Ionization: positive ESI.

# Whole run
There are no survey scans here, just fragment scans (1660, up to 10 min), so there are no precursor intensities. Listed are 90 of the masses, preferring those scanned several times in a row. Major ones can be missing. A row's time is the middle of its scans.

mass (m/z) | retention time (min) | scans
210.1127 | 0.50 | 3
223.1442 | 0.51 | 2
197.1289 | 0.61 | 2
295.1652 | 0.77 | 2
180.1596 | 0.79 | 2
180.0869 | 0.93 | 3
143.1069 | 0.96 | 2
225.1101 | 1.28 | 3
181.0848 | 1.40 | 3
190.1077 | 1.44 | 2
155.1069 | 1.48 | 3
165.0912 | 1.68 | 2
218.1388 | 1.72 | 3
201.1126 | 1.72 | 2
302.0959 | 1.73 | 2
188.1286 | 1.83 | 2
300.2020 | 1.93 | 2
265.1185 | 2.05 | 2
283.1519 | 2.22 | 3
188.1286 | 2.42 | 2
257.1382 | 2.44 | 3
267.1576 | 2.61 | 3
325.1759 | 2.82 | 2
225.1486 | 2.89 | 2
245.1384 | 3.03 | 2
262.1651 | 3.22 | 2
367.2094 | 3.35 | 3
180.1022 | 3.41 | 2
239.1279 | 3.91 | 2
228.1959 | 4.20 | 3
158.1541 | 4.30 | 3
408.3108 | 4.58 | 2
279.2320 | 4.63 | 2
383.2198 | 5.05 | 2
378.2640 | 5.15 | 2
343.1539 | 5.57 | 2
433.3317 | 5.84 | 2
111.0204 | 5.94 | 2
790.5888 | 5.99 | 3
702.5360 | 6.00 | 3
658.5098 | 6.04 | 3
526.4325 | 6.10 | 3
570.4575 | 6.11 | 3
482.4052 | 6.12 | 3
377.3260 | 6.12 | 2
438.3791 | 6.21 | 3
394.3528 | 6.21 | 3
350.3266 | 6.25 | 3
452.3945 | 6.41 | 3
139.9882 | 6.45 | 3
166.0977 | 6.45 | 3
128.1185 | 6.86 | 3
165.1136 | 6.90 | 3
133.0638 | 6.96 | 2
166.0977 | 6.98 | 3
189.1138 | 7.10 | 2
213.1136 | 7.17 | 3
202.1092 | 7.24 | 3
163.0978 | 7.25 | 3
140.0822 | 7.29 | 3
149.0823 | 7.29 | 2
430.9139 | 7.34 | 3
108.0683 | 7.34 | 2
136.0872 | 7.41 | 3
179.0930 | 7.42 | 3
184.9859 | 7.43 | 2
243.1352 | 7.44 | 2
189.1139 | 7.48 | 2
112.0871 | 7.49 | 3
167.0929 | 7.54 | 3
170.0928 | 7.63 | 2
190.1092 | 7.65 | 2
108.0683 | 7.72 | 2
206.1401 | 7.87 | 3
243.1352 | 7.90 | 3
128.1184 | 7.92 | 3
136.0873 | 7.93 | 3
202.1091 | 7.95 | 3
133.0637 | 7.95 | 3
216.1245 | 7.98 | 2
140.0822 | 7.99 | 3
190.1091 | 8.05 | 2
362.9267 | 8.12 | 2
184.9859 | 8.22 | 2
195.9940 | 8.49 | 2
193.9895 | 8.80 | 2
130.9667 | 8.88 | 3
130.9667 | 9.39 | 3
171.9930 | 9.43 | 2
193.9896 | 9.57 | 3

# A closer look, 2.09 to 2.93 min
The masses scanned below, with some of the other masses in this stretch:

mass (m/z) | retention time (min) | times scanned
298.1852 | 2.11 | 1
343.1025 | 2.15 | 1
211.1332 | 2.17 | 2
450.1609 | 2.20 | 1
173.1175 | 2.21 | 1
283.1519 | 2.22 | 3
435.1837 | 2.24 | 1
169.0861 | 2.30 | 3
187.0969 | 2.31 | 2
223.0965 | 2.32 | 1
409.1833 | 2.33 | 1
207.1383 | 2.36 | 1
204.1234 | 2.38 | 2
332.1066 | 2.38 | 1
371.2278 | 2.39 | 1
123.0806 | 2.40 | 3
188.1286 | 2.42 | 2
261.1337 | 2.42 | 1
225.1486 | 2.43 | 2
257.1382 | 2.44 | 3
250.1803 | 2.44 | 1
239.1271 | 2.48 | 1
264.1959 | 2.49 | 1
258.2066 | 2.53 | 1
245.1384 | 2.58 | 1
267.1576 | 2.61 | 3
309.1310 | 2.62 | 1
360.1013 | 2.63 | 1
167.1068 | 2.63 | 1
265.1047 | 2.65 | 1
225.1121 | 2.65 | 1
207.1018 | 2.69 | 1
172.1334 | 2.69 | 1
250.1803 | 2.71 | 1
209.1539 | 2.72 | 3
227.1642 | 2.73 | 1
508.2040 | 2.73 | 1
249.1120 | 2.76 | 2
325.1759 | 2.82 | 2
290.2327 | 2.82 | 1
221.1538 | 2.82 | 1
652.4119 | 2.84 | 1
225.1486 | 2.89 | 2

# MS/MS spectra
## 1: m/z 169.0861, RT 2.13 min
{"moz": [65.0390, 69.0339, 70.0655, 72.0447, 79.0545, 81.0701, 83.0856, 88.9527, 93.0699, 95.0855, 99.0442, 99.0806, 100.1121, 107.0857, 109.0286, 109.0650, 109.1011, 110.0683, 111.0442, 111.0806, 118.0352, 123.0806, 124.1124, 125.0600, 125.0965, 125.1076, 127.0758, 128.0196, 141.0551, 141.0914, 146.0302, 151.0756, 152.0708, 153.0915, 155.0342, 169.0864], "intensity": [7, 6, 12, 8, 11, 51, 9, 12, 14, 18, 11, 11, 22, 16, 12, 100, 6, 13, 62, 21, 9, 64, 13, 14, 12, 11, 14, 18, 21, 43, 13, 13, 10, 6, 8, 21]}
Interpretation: C9H13O3+ fits the precursor's mass; [M+H]+ of C9H12O3. Structure not assigned.
Peak assignments: 169.0864 = C9H13O3+ precursor | 151.0756 = C9H11O2+ loss of H2O | 141.0914 = C8H13O2+ loss of CO | 141.0551 = C7H9O3+ loss of C2H4 | 127.0758 = C7H11O2+ loss of C2H2O | 125.0965 = C8H13O+ loss of CO2 | 125.0600 = C7H9O2+ loss of C2H4O | 123.0806 = C8H11O+ loss of CH2O2 | 111.0806 = C7H11O+ loss of C2H2O2 | 111.0442 = C6H7O2+ loss of C3H6O | 109.0650 = C7H9O+ loss of C2H4O2 | 109.0286 = C6H5O2+ loss of C3H8O | 107.0857 = C8H11+ loss of CH2O3 | 99.0806 = C6H11O+ loss of C3H2O2 | 99.0442 = C5H7O2+ loss of C4H6O | 95.0855 = C7H11+ loss of C2H2O3 | 93.0699 = C7H9+ loss of C2H4O3 | 83.0856 = C6H11+ loss of C3H2O3 | 81.0701 = C6H9+ loss of C3H4O3 | 79.0545 = C6H7+ loss of C3H6O3 | 69.0339 = C4H5O+ loss of C5H8O2 | 65.0390 = C5H5+ loss of C4H8O3

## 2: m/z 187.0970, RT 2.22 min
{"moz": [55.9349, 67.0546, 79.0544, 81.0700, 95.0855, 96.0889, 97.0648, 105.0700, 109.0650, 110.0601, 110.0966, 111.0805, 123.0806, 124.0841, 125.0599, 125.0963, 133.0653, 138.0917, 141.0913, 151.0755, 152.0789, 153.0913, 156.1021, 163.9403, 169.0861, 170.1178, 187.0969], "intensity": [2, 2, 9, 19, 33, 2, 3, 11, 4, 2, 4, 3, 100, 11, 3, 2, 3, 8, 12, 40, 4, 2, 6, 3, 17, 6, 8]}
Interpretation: Ion formula C9H15O4+; adduct and structure open.
Peak assignments: 187.0969 = C9H15O4+ precursor | 169.0861 = C9H13O3+ loss of H2O | 151.0755 = C9H11O2+ loss of 2 H2O | 141.0913 = C8H13O2+ loss of CH2O2 | 123.0806 = C8H11O+ loss of CH2O2 + H2O | 105.0700 = C8H9+ | 95.0855 = C7H11+ loss of C2H4O4 | 81.0700 = C6H9+ loss of C3H6O4 | 79.0544 = C6H7+ loss of C3H8O4

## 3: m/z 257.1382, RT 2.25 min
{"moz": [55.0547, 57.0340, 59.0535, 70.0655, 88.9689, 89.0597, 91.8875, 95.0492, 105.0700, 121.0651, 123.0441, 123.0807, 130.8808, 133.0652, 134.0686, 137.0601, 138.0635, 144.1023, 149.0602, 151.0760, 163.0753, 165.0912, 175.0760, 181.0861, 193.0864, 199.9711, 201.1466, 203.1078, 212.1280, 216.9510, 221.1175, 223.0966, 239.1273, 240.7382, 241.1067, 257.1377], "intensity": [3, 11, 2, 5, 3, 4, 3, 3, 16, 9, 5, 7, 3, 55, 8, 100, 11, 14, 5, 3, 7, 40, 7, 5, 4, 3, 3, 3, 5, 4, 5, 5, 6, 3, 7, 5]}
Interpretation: Ion C13H21O5+, likely [M+H]+ of C13H20O5; structure open.
Peak assignments: 257.1377 = C13H21O5+ precursor | 241.1067 = C12H17O5+ loss of CH4 | 239.1273 = C13H19O4+ loss of H2O | 223.0966 = C12H15O4+ | 221.1175 = C13H17O3+ loss of 2 H2O | 193.0864 = C11H13O3+ | 181.0861 = C10H13O3+ loss of C3H8O2 | 175.0760 = C11H11O2+ | 165.0912 = C10H13O2+ loss of C3H8O3 | 163.0753 = C10H11O2+ | 137.0601 = C8H9O2+ loss of C5H12O3 | 133.0652 = C9H9O+ | 123.0807 = C8H11O+ loss of C5H10O4 | 123.0441 = C7H7O2+ loss of C6H14O3 | 121.0651 = C8H9O+ loss of C5H12O4 | 105.0700 = C8H9+ loss of C5H12O5 | 57.0340 = C3H5O+
Ranked candidates for C13H20O5 [M+H]+: 0.17 2-[4-(3-Hydroxypropyl)-2-methoxyphenoxy]-1,3-propanediol, COc1cc(CCCO)ccc1OC(CO)CO | 0.83 none of these

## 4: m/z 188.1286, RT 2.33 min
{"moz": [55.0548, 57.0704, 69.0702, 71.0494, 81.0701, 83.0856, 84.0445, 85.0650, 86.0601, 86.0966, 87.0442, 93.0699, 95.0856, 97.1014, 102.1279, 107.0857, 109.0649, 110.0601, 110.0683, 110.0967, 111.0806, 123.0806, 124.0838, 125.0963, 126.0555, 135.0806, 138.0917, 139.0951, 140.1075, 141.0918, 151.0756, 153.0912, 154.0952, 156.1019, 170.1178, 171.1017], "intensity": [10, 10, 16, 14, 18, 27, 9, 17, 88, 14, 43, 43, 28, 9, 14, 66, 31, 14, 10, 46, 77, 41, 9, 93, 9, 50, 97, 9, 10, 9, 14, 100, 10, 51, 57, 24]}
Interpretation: Ion formula C9H18NO3+; adduct and structure open.
Peak assignments: 171.1017 = C9H15O3+ loss of NH3 | 170.1178 = C9H16NO2+ loss of H2O | 156.1019 = C8H14NO2+ loss of CH4O | 153.0912 = C9H13O2+ loss of H2O + NH3 | 141.0918 = C8H13O2+ loss of CH5NO | 140.1075 = C8H14NO+ loss of CH4O2 | 138.0917 = C8H12NO+ | 135.0806 = C9H11O+ loss of 2 H2O + NH3 | 126.0555 = C6H8NO2+ | 125.0963 = C8H13O+ loss of CH5NO2 | 123.0806 = C8H11O+ | 111.0806 = C7H11O+ loss of C2H7NO2 | 110.0967 = C7H12N+ loss of C2H6O3 | 110.0601 = C6H8NO+ | 109.0649 = C7H9O+ | 107.0857 = C8H11+ | 102.1279 = C6H16N+ loss of C3H2O3 | 97.1014 = C7H13+ loss of C2H5NO3 | 95.0856 = C7H11+ loss of C2H7NO3 | 93.0699 = C7H9+ | 87.0442 = C4H7O2+ loss of C5H11NO | 86.0966 = C5H12N+ loss of C4H6O3 | 86.0601 = C4H8NO+ loss of C5H10O2 | 85.0650 = C5H9O+ loss of C4H9NO2 | 84.0445 = C4H6NO+ loss of C5H12O2 | 83.0856 = C6H11+ loss of C3H7NO3 | 81.0701 = C6H9+ loss of C3H9NO3 | 71.0494 = C4H7O+ loss of C5H11NO2 | 69.0702 = C5H9+ loss of C4H9NO3 | 57.0704 = C4H9+ loss of C5H9NO3 | 55.0548 = C4H7+ loss of C5H11NO3

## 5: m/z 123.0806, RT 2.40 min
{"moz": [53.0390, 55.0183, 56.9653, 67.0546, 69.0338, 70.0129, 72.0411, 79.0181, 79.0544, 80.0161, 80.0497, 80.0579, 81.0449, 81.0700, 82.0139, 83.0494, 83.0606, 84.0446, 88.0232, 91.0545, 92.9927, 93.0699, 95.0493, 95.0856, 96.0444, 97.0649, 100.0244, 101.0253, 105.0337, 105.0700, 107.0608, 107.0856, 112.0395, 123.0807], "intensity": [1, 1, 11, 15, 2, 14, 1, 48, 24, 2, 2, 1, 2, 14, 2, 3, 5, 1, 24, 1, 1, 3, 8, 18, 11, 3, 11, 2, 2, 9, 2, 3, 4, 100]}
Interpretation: Ion C8H11O+, likely [M+H]+ of C8H10O; structure open.
Peak assignments: 123.0807 = C8H11O+ precursor | 105.0700 = C8H9+ loss of H2O | 97.0649 = C6H9O+ loss of C2H2 | 95.0856 = C7H11+ loss of CO | 95.0493 = C6H7O+ loss of C2H4 | 93.0699 = C7H9+ loss of CH2O | 83.0494 = C5H7O+ loss of C3H4 | 81.0700 = C6H9+ loss of C2H2O | 79.0544 = C6H7+ loss of C2H4O | 79.0181 = C5H3O+ loss of C3H8 | 69.0338 = C4H5O+ loss of C4H6 | 67.0546 = C5H7+ loss of C3H4O

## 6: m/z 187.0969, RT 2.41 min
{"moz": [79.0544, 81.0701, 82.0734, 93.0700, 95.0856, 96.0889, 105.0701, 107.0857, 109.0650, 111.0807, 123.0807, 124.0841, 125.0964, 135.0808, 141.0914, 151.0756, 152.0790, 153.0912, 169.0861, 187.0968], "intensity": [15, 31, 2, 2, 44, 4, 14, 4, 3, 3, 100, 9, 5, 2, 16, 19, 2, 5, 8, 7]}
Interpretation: Ion formula C9H15O4+; adduct and structure open.
Peak assignments: 187.0968 = C9H15O4+ precursor | 169.0861 = C9H13O3+ loss of H2O | 151.0756 = C9H11O2+ loss of 2 H2O | 141.0914 = C8H13O2+ loss of CH2O2 | 125.0964 = C8H13O+ loss of CH2O3 | 123.0807 = C8H11O+ loss of CH2O2 + H2O | 105.0701 = C8H9+ | 95.0856 = C7H11+ loss of C2H4O4 | 81.0701 = C6H9+ loss of C3H6O4 | 79.0544 = C6H7+ loss of C3H8O4

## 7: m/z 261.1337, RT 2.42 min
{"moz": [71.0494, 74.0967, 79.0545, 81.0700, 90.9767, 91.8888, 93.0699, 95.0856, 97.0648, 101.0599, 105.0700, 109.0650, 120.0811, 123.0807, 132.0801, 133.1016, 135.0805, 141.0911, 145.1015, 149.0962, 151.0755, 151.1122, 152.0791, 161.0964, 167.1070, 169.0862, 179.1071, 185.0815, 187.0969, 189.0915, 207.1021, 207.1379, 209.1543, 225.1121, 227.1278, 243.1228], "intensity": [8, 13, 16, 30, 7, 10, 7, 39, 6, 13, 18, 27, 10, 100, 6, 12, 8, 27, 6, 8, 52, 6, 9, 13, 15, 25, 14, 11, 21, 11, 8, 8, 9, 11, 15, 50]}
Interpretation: Level 4: C12H20O6 | [M+H]+.
Peak assignments: 243.1228 = C12H19O5+ loss of H2O | 225.1121 = C12H17O4+ loss of 2 H2O | 207.1021 = C12H15O3+ loss of 3 H2O | 189.0915 = C12H13O2+ | 187.0969 = C9H15O4+ loss of C3H6O2 | 185.0815 = C9H13O4+ loss of C3H8O2 | 179.1071 = C11H15O2+ | 169.0862 = C9H13O3+ loss of C3H8O3 | 167.1070 = C10H15O2+ loss of C2H6O4 | 161.0964 = C11H13O+ | 151.1122 = C10H15O+ loss of C2H6O5 | 151.0755 = C9H11O2+ | 149.0962 = C10H13O+ | 145.1015 = C11H13+ | 141.0911 = C8H13O2+ loss of C4H8O4 | 135.0805 = C9H11O+ | 133.1016 = C10H13+ | 123.0807 = C8H11O+ loss of C4H10O5 | 109.0650 = C7H9O+ loss of C5H12O5 | 105.0700 = C8H9+ | 101.0599 = C5H9O2+ loss of C7H12O4 | 97.0648 = C6H9O+ loss of C6H12O5 | 95.0856 = C7H11+ loss of C5H10O6 | 93.0699 = C7H9+ loss of C5H12O6 | 81.0700 = C6H9+ loss of C6H12O6 | 79.0545 = C6H7+ loss of C6H14O6 | 71.0494 = C4H7O+ loss of C8H14O5

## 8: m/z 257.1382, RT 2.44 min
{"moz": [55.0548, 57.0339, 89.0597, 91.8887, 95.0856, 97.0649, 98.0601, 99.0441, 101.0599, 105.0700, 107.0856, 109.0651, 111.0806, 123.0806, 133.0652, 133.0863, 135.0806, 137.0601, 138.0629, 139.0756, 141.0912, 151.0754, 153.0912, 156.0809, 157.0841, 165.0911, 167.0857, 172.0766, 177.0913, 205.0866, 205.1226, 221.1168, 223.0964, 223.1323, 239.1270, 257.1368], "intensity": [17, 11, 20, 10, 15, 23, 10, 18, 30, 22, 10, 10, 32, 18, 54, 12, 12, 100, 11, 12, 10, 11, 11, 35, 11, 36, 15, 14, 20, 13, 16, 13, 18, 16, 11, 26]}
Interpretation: Ion formula probably C13H21O5+.
Peak assignments: 257.1368 = C13H21O5+ precursor | 223.0964 = C12H15O4+ | 221.1168 = C13H17O3+ loss of 2 H2O | 205.0866 = C12H13O3+ | 177.0913 = C11H13O2+ | 167.0857 = C13H11+ | 165.0911 = C10H13O2+ loss of C3H8O3 | 153.0912 = C9H13O2+ loss of C4H8O3 | 151.0754 = C9H11O2+ loss of C4H10O3 | 141.0912 = C8H13O2+ loss of C5H8O3 | 139.0756 = C8H11O2+ loss of C5H10O3 | 137.0601 = C8H9O2+ loss of C5H12O3 | 135.0806 = C9H11O+ loss of C4H10O4 | 133.0863 = C6H13O3+ loss of C7H8O2 | 133.0652 = C9H9O+ | 123.0806 = C8H11O+ loss of C5H10O4 | 111.0806 = C7H11O+ loss of C6H10O4 | 109.0651 = C7H9O+ loss of C6H12O4 | 107.0856 = C8H11+ loss of C5H10O5 | 105.0700 = C8H9+ loss of C5H12O5 | 101.0599 = C5H9O2+ loss of C8H12O3 | 99.0441 = C5H7O2+ loss of C8H14O3 | 97.0649 = C6H9O+ loss of C7H12O4 | 95.0856 = C7H11+ loss of C6H10O5 | 89.0597 = C4H9O2+ loss of C9H12O3 | 57.0339 = C3H5O+ | 55.0548 = C4H7+

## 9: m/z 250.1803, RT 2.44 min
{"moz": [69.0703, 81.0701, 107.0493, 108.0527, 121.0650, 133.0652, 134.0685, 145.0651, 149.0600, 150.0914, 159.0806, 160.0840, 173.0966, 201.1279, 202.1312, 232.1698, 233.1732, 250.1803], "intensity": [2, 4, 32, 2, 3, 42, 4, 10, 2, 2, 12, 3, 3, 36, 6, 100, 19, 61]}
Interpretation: C15H23NO2, seen as [M+H]+. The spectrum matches N,O-Didesvenlafaxine, CNCC(c1ccc(O)cc1)C1(O)CCCCC1 (MSI level 2). Isomers are not excluded.
Peak assignments: 250.1803 = C15H24NO2+ precursor | 232.1698 = C15H22NO+ loss of H2O | 201.1279 = C14H17O+ | 173.0966 = C12H13O+ | 150.0914 = C9H12NO+ loss of C6H12O | 133.0652 = C9H9O+ loss of C6H15NO | 121.0650 = C8H9O+ loss of C7H15NO | 107.0493 = C7H7O+ loss of C8H17NO | 81.0701 = C6H9+ loss of C9H15NO2 | 69.0703 = C5H9+ loss of C10H15NO2

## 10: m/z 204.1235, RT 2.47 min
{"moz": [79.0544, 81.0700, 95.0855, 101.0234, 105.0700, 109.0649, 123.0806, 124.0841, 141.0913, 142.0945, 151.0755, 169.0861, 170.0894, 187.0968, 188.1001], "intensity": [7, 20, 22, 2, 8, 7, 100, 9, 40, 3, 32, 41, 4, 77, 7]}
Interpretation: Ion formula C9H18NO4+; adduct and structure open.
Peak assignments: 187.0968 = C9H15O4+ loss of NH3 | 169.0861 = C9H13O3+ loss of H2O + NH3 | 151.0755 = C9H11O2+ loss of 2 H2O + NH3 | 141.0913 = C8H13O2+ loss of CH5NO2 | 123.0806 = C8H11O+ | 109.0649 = C7H9O+ | 105.0700 = C8H9+ | 95.0855 = C7H11+ loss of C2H7NO4 | 81.0700 = C6H9+ loss of C3H9NO4 | 79.0544 = C6H7+

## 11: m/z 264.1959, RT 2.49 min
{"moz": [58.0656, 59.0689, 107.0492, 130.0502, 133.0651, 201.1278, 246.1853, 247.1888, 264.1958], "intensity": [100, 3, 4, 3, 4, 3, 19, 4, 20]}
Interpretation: Neutral formula C16H25NO2 ([M+H]+); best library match Desvenlafaxine, SMILES CN(C)CC(c1ccc(O)cc1)C1(O)CCCCC1. Class: Organooxygen compounds.
Peak assignments: 264.1958 = C16H26NO2+ precursor | 246.1853 = C16H24NO+ loss of H2O | 201.1278 = C14H17O+ | 133.0651 = C9H9O+ loss of C7H17NO | 107.0492 = C7H7O+ loss of C9H19NO | 58.0656 = C3H8N+ dimethyliminium

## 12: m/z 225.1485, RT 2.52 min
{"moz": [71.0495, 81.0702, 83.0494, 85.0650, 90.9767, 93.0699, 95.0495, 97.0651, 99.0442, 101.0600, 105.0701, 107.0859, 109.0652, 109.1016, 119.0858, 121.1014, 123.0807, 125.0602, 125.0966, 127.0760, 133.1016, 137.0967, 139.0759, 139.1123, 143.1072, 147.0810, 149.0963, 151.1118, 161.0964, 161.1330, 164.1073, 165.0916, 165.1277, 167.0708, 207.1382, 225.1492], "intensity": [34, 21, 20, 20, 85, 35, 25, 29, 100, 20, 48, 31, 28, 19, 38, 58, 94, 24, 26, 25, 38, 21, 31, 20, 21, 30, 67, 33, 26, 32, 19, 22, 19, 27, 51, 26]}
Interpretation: Ion formula C13H21O3+; adduct and structure open.
Peak assignments: 225.1492 = C13H21O3+ precursor | 207.1382 = C13H19O2+ loss of H2O | 167.0708 = C9H11O3+ loss of C4H10 | 165.1277 = C11H17O+ loss of C2H4O2 | 165.0916 = C10H13O2+ loss of C3H8O | 161.1330 = C12H17+ loss of CH2O2 + H2O | 161.0964 = C11H13O+ | 151.1118 = C10H15O+ loss of C3H6O2 | 149.0963 = C10H13O+ loss of C3H8O2 | 147.0810 = C10H11O+ | 143.1072 = C8H15O2+ loss of C5H6O | 139.1123 = C9H15O+ loss of C4H6O2 | 139.0759 = C8H11O2+ loss of C5H10O | 137.0967 = C9H13O+ loss of C4H8O2 | 133.1016 = C10H13+ loss of C3H8O3 | 127.0760 = C7H11O2+ loss of C6H10O | 125.0966 = C8H13O+ loss of C5H8O2 | 125.0602 = C7H9O2+ loss of C6H12O | 123.0807 = C8H11O+ loss of C5H10O2 | 121.1014 = C9H13+ loss of C4H8O3 | 119.0858 = C9H11+ loss of C4H10O3 | 109.1016 = C8H13+ loss of C5H8O3 | 109.0652 = C7H9O+ loss of C6H12O2 | 107.0859 = C8H11+ loss of C5H10O3 | 105.0701 = C8H9+ loss of C5H12O3 | 101.0600 = C5H9O2+ loss of C8H12O | 99.0442 = C5H7O2+ loss of C8H14O | 97.0651 = C6H9O+ loss of C7H12O2 | 95.0495 = C6H7O+ loss of C7H14O2 | 93.0699 = C7H9+ loss of C6H12O3 | 85.0650 = C5H9O+ loss of C8H12O2 | 83.0494 = C5H7O+ loss of C8H14O2 | 81.0702 = C6H9+ loss of C7H12O3 | 71.0495 = C4H7O+ loss of C9H14O2

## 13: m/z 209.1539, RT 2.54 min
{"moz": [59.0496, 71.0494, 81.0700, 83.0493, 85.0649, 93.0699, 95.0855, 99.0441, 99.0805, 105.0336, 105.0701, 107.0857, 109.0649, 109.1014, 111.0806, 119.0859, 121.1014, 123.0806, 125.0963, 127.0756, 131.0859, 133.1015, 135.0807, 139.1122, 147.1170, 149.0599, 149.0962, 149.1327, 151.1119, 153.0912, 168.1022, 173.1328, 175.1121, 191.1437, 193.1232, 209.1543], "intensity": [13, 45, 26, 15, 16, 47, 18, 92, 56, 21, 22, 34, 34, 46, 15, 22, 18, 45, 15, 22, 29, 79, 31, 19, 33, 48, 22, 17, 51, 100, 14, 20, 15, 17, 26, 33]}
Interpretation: Level 4: C13H21O2+.
Peak assignments: 209.1543 = C13H21O2+ precursor | 193.1232 = C12H17O2+ loss of CH4 | 191.1437 = C13H19O+ loss of H2O | 175.1121 = C12H15O+ | 173.1328 = C13H17+ loss of 2 H2O | 153.0912 = C9H13O2+ loss of C4H8 | 151.1119 = C10H15O+ loss of C3H6O | 149.1327 = C11H17+ loss of C2H4O2 | 149.0962 = C10H13O+ loss of C3H8O | 147.1170 = C11H15+ loss of C2H6O2 | 139.1122 = C9H15O+ loss of C4H6O | 135.0807 = C9H11O+ loss of C4H10O | 133.1015 = C10H13+ loss of C3H8O2 | 131.0859 = C10H11+ | 127.0756 = C7H11O2+ loss of C6H10 | 125.0963 = C8H13O+ loss of C5H8O | 123.0806 = C8H11O+ loss of C5H10O | 121.1014 = C9H13+ loss of C4H8O2 | 119.0859 = C9H11+ loss of C4H10O2 | 111.0806 = C7H11O+ loss of C6H10O | 109.1014 = C8H13+ loss of C5H8O2 | 109.0649 = C7H9O+ loss of C6H12O | 107.0857 = C8H11+ loss of C5H10O2 | 105.0701 = C8H9+ loss of C5H12O2 | 105.0336 = C7H5O+ | 99.0805 = C6H11O+ loss of C7H10O | 99.0441 = C5H7O2+ loss of C8H14 | 95.0855 = C7H11+ loss of C6H10O2 | 93.0699 = C7H9+ loss of C6H12O2 | 85.0649 = C5H9O+ loss of C8H12O | 83.0493 = C5H7O+ loss of C8H14O | 81.0700 = C6H9+ loss of C7H12O2 | 71.0494 = C4H7O+ loss of C9H14O | 59.0496 = C3H7O+ loss of C10H14O

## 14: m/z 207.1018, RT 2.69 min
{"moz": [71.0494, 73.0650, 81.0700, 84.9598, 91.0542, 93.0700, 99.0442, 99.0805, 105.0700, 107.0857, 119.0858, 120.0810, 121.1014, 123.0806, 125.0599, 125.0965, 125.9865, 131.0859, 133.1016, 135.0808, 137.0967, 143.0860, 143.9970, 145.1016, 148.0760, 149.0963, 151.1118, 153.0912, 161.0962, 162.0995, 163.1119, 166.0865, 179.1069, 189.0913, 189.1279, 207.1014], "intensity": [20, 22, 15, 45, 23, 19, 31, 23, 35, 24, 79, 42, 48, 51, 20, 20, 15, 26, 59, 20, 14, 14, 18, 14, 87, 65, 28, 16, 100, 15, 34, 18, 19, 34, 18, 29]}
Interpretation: Losses from the precursor: H2O to 189.0913, CH2O2 to 161.0962, C2H2O3 to 133.1016, C3H2O3 to 121.1014. Low-mass fragments fit 163.1119 C11H15O+, 153.0912 C9H13O2+, 151.1118 C10H15O+, 149.0963 C10H13O+, 145.1016 C11H13+, 143.0860 C11H11+, 137.0967 C9H13O+, 135.0808 C9H11O+, 133.1016 C10H13+, 131.0859 C10H11+, 125.0965 C8H13O+, 125.0599 C7H9O2+, 123.0806 C8H11O+, 121.1014 C9H13+, 119.0858 C9H11+, 107.0857 C8H11+, 105.0700 C8H9+, 99.0805 C6H11O+, 99.0442 C5H7O2+, 93.0700 C7H9+, 91.0542 C7H7+, 81.0700 C6H9+, 73.0650 C4H9O+, 71.0494 C4H7O+.

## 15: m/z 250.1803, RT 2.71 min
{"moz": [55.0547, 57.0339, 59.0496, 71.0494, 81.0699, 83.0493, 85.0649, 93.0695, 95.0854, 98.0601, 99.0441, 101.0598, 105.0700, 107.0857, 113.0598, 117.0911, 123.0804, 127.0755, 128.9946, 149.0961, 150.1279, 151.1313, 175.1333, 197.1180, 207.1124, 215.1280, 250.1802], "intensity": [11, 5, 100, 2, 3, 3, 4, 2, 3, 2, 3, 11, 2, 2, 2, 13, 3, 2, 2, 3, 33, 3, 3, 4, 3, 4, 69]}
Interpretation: Ion formula C15H24NO2+; adduct and structure open.
Peak assignments: 250.1802 = C15H24NO2+ precursor | 150.1279 = C10H16N+ loss of C5H8O2 | 117.0911 = C6H13O2+ loss of C9H11N | 101.0598 = C5H9O2+ loss of C10H15N | 59.0496 = C3H7O+ loss of C12H17NO | 57.0339 = C3H5O+ loss of C12H19NO | 55.0547 = C4H7+ loss of C11H17NO2

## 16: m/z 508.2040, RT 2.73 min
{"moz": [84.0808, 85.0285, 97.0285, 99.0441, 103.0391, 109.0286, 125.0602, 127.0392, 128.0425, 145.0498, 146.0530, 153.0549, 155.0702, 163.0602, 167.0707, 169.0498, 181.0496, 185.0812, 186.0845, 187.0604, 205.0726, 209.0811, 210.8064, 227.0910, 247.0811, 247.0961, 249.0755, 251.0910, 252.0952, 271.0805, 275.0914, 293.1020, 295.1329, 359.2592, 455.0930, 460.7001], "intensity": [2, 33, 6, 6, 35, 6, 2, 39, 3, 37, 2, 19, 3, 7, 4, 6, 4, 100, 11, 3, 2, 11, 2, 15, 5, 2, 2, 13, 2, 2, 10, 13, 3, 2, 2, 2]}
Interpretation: Ion C21H34NO13+, likely [M+NH4]+ of C21H30O13; structure open.
Peak assignments: 275.0914 = C15H15O5+ | 251.0910 = C13H15O5+ | 247.0811 = C10H15O7+ | 227.0910 = C11H15O5+ | 209.0811 = C11H13O4+ | 185.0812 = C9H13O4+ | 169.0498 = C8H9O4+ | 163.0602 = C6H11O5+ | 153.0549 = C8H9O3+ | 145.0498 = C6H9O4+ | 127.0392 = C6H7O3+ | 109.0286 = C6H5O2+ | 103.0391 = C4H7O3+ | 99.0441 = C5H7O2+ | 97.0285 = C5H5O2+ | 85.0285 = C4H5O2+
Ranked candidates for C21H30O13 [M+NH4]+: 0.22 COc1cc(OC2OC(COC(=O)CC(C)(O)CC(=O)O)C(O)C(O)C2O)cc(OC)c1OC (in silico) | 0.78 none of these

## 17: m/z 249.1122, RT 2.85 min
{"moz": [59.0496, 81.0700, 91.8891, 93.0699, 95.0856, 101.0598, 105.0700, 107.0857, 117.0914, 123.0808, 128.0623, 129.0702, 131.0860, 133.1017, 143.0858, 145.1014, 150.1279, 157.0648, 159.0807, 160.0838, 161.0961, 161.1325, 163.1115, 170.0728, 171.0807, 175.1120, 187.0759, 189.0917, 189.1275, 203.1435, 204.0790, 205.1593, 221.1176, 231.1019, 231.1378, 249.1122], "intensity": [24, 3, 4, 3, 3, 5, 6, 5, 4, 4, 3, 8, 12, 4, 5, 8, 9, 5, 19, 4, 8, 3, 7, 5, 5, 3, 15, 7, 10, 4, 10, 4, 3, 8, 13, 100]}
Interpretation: Ion formula C14H17O4+; adduct and structure open.
Peak assignments: 249.1122 = C14H17O4+ precursor | 231.1019 = C14H15O3+ loss of H2O | 221.1176 = C13H17O3+ loss of CO | 204.0790 = C12H12O3+• | 189.0917 = C12H13O2+ loss of C2H4O2 | 187.0759 = C12H11O2+ loss of C2H6O2 | 175.1120 = C12H15O+ loss of C2H2O3 | 171.0807 = C12H11O+ loss of C2H6O3 | 170.0728 = C12H10O+• | 163.1115 = C11H15O+ loss of C3H2O3 | 161.1325 = C12H17+ loss of C2O4 | 161.0961 = C11H13O+ loss of C3H4O3 | 159.0807 = C11H11O+ loss of C3H6O3 | 157.0648 = C11H9O+ loss of C3H8O3 | 145.1014 = C11H13+ loss of C3H4O4 | 143.0858 = C11H11+ loss of C3H6O4 | 133.1017 = C10H13+ loss of C4H4O4 | 131.0860 = C10H11+ loss of C4H6O4 | 129.0702 = C10H9+ loss of C4H8O4 | 128.0623 = C10H8+• | 123.0808 = C8H11O+ loss of C6H6O3 | 117.0914 = C6H13O2+ loss of C8H4O2 | 107.0857 = C8H11+ loss of C6H6O4 | 105.0700 = C8H9+ loss of C6H8O4 | 101.0598 = C5H9O2+ loss of C9H8O2 | 95.0856 = C7H11+ loss of C7H6O4 | 93.0699 = C7H9+ loss of C7H8O4 | 81.0700 = C6H9+ loss of C8H8O4 | 59.0496 = C3H7O+ loss of C11H10O3

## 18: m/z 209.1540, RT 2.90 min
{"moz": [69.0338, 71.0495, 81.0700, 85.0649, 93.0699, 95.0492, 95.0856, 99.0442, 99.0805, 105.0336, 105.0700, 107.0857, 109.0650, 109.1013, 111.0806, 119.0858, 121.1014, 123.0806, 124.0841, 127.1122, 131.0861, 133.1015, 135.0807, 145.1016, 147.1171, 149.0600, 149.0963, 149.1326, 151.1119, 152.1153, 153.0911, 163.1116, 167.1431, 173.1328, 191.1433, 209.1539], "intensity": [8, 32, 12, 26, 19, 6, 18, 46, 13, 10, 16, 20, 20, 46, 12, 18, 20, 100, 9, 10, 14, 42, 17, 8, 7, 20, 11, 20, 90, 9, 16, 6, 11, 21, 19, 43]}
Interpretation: Ion formula C13H21O2+; adduct and structure open.
Peak assignments: 209.1539 = C13H21O2+ precursor | 191.1433 = C13H19O+ loss of H2O | 173.1328 = C13H17+ loss of 2 H2O | 167.1431 = C11H19O+ loss of C2H2O | 163.1116 = C11H15O+ loss of C2H6O | 153.0911 = C9H13O2+ loss of C4H8 | 151.1119 = C10H15O+ loss of C3H6O | 149.1326 = C11H17+ loss of C2H4O2 | 149.0963 = C10H13O+ loss of C3H8O | 147.1171 = C11H15+ loss of C2H6O2 | 145.1016 = C11H13+ | 135.0807 = C9H11O+ loss of C4H10O | 133.1015 = C10H13+ loss of C3H8O2 | 131.0861 = C10H11+ | 127.1122 = C8H15O+ loss of C5H6O | 123.0806 = C8H11O+ loss of C5H10O | 121.1014 = C9H13+ loss of C4H8O2 | 119.0858 = C9H11+ loss of C4H10O2 | 111.0806 = C7H11O+ loss of C6H10O | 109.1013 = C8H13+ loss of C5H8O2 | 109.0650 = C7H9O+ loss of C6H12O | 107.0857 = C8H11+ loss of C5H10O2 | 105.0700 = C8H9+ loss of C5H12O2 | 105.0336 = C7H5O+ | 99.0805 = C6H11O+ loss of C7H10O | 99.0442 = C5H7O2+ loss of C8H14 | 95.0856 = C7H11+ loss of C6H10O2 | 95.0492 = C6H7O+ loss of C7H14O | 93.0699 = C7H9+ loss of C6H12O2 | 85.0649 = C5H9O+ loss of C8H12O | 81.0700 = C6H9+ loss of C7H12O2 | 71.0495 = C4H7O+ loss of C9H14O | 69.0338 = C4H5O+ loss of C9H16O

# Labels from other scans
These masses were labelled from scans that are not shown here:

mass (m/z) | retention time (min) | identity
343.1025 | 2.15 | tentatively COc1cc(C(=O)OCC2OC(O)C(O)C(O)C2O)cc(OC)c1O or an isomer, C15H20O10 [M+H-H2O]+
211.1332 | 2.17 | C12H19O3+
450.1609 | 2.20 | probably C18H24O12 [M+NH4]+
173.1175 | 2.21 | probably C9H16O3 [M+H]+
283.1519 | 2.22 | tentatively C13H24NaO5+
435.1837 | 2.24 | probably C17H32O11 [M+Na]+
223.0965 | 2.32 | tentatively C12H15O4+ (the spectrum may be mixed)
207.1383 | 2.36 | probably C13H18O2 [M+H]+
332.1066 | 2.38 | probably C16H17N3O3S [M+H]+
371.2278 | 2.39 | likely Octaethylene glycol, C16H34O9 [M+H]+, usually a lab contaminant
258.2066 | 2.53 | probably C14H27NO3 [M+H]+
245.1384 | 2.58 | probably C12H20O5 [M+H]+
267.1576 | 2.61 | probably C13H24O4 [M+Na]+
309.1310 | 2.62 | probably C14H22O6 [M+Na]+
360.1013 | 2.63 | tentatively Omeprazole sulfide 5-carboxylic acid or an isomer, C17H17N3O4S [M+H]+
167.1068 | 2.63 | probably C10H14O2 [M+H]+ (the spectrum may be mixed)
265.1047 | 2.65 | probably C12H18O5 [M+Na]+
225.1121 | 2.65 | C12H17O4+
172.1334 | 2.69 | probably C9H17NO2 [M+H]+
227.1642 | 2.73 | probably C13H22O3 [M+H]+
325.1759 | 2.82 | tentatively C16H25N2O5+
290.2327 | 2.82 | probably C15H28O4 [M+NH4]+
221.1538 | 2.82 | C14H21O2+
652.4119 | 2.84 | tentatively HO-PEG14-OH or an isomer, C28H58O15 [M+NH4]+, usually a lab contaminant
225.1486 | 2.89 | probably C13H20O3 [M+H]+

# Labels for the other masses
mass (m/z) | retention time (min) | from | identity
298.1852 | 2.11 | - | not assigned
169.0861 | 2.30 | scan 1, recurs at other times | probably C9H12O3 [M+H]+ (perhaps background, or a peak's tail)
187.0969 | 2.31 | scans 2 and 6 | C9H15O4+
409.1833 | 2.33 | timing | probably [M+K]+ of the molecule that gives 371.2278 (likely Octaethylene glycol), usually a lab contaminant
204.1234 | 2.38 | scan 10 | C9H18NO4+
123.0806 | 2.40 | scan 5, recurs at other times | probably C8H10O [M+H]+ (perhaps background, or a peak's tail)
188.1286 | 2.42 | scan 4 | C9H18NO3+
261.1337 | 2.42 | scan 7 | probably C12H20O6 [M+H]+
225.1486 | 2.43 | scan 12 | C13H21O3+
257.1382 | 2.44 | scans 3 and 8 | probably C13H20O5 [M+H]+
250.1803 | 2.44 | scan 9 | putatively N,O-Didesvenlafaxine, C15H23NO2 [M+H]+
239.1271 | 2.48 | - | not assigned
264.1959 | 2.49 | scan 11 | putatively Desvenlafaxine, C16H25NO2 [M+H]+
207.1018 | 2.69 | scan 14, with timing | probably [M+H-2H2O]+ of the molecule that gives 265.1047 (C12H18O5)
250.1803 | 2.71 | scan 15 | C15H24NO2+
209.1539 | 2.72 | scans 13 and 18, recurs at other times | C13H21O2+ (perhaps background, or a peak's tail)
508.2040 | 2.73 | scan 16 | probably C21H30O13 [M+NH4]+
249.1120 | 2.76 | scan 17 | C14H17O4+

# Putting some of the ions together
- At 2.39 min, 2 masses probably come from one molecule, likely Octaethylene glycol (C16H34O9), usually a lab contaminant: 371.2278 [M+H]+ and 409.1833 [M+K]+.
- At 2.65 min, 2 masses probably come from one molecule, C12H18O5: 265.1047 [M+Na]+ and 207.1018 [M+H-2H2O]+.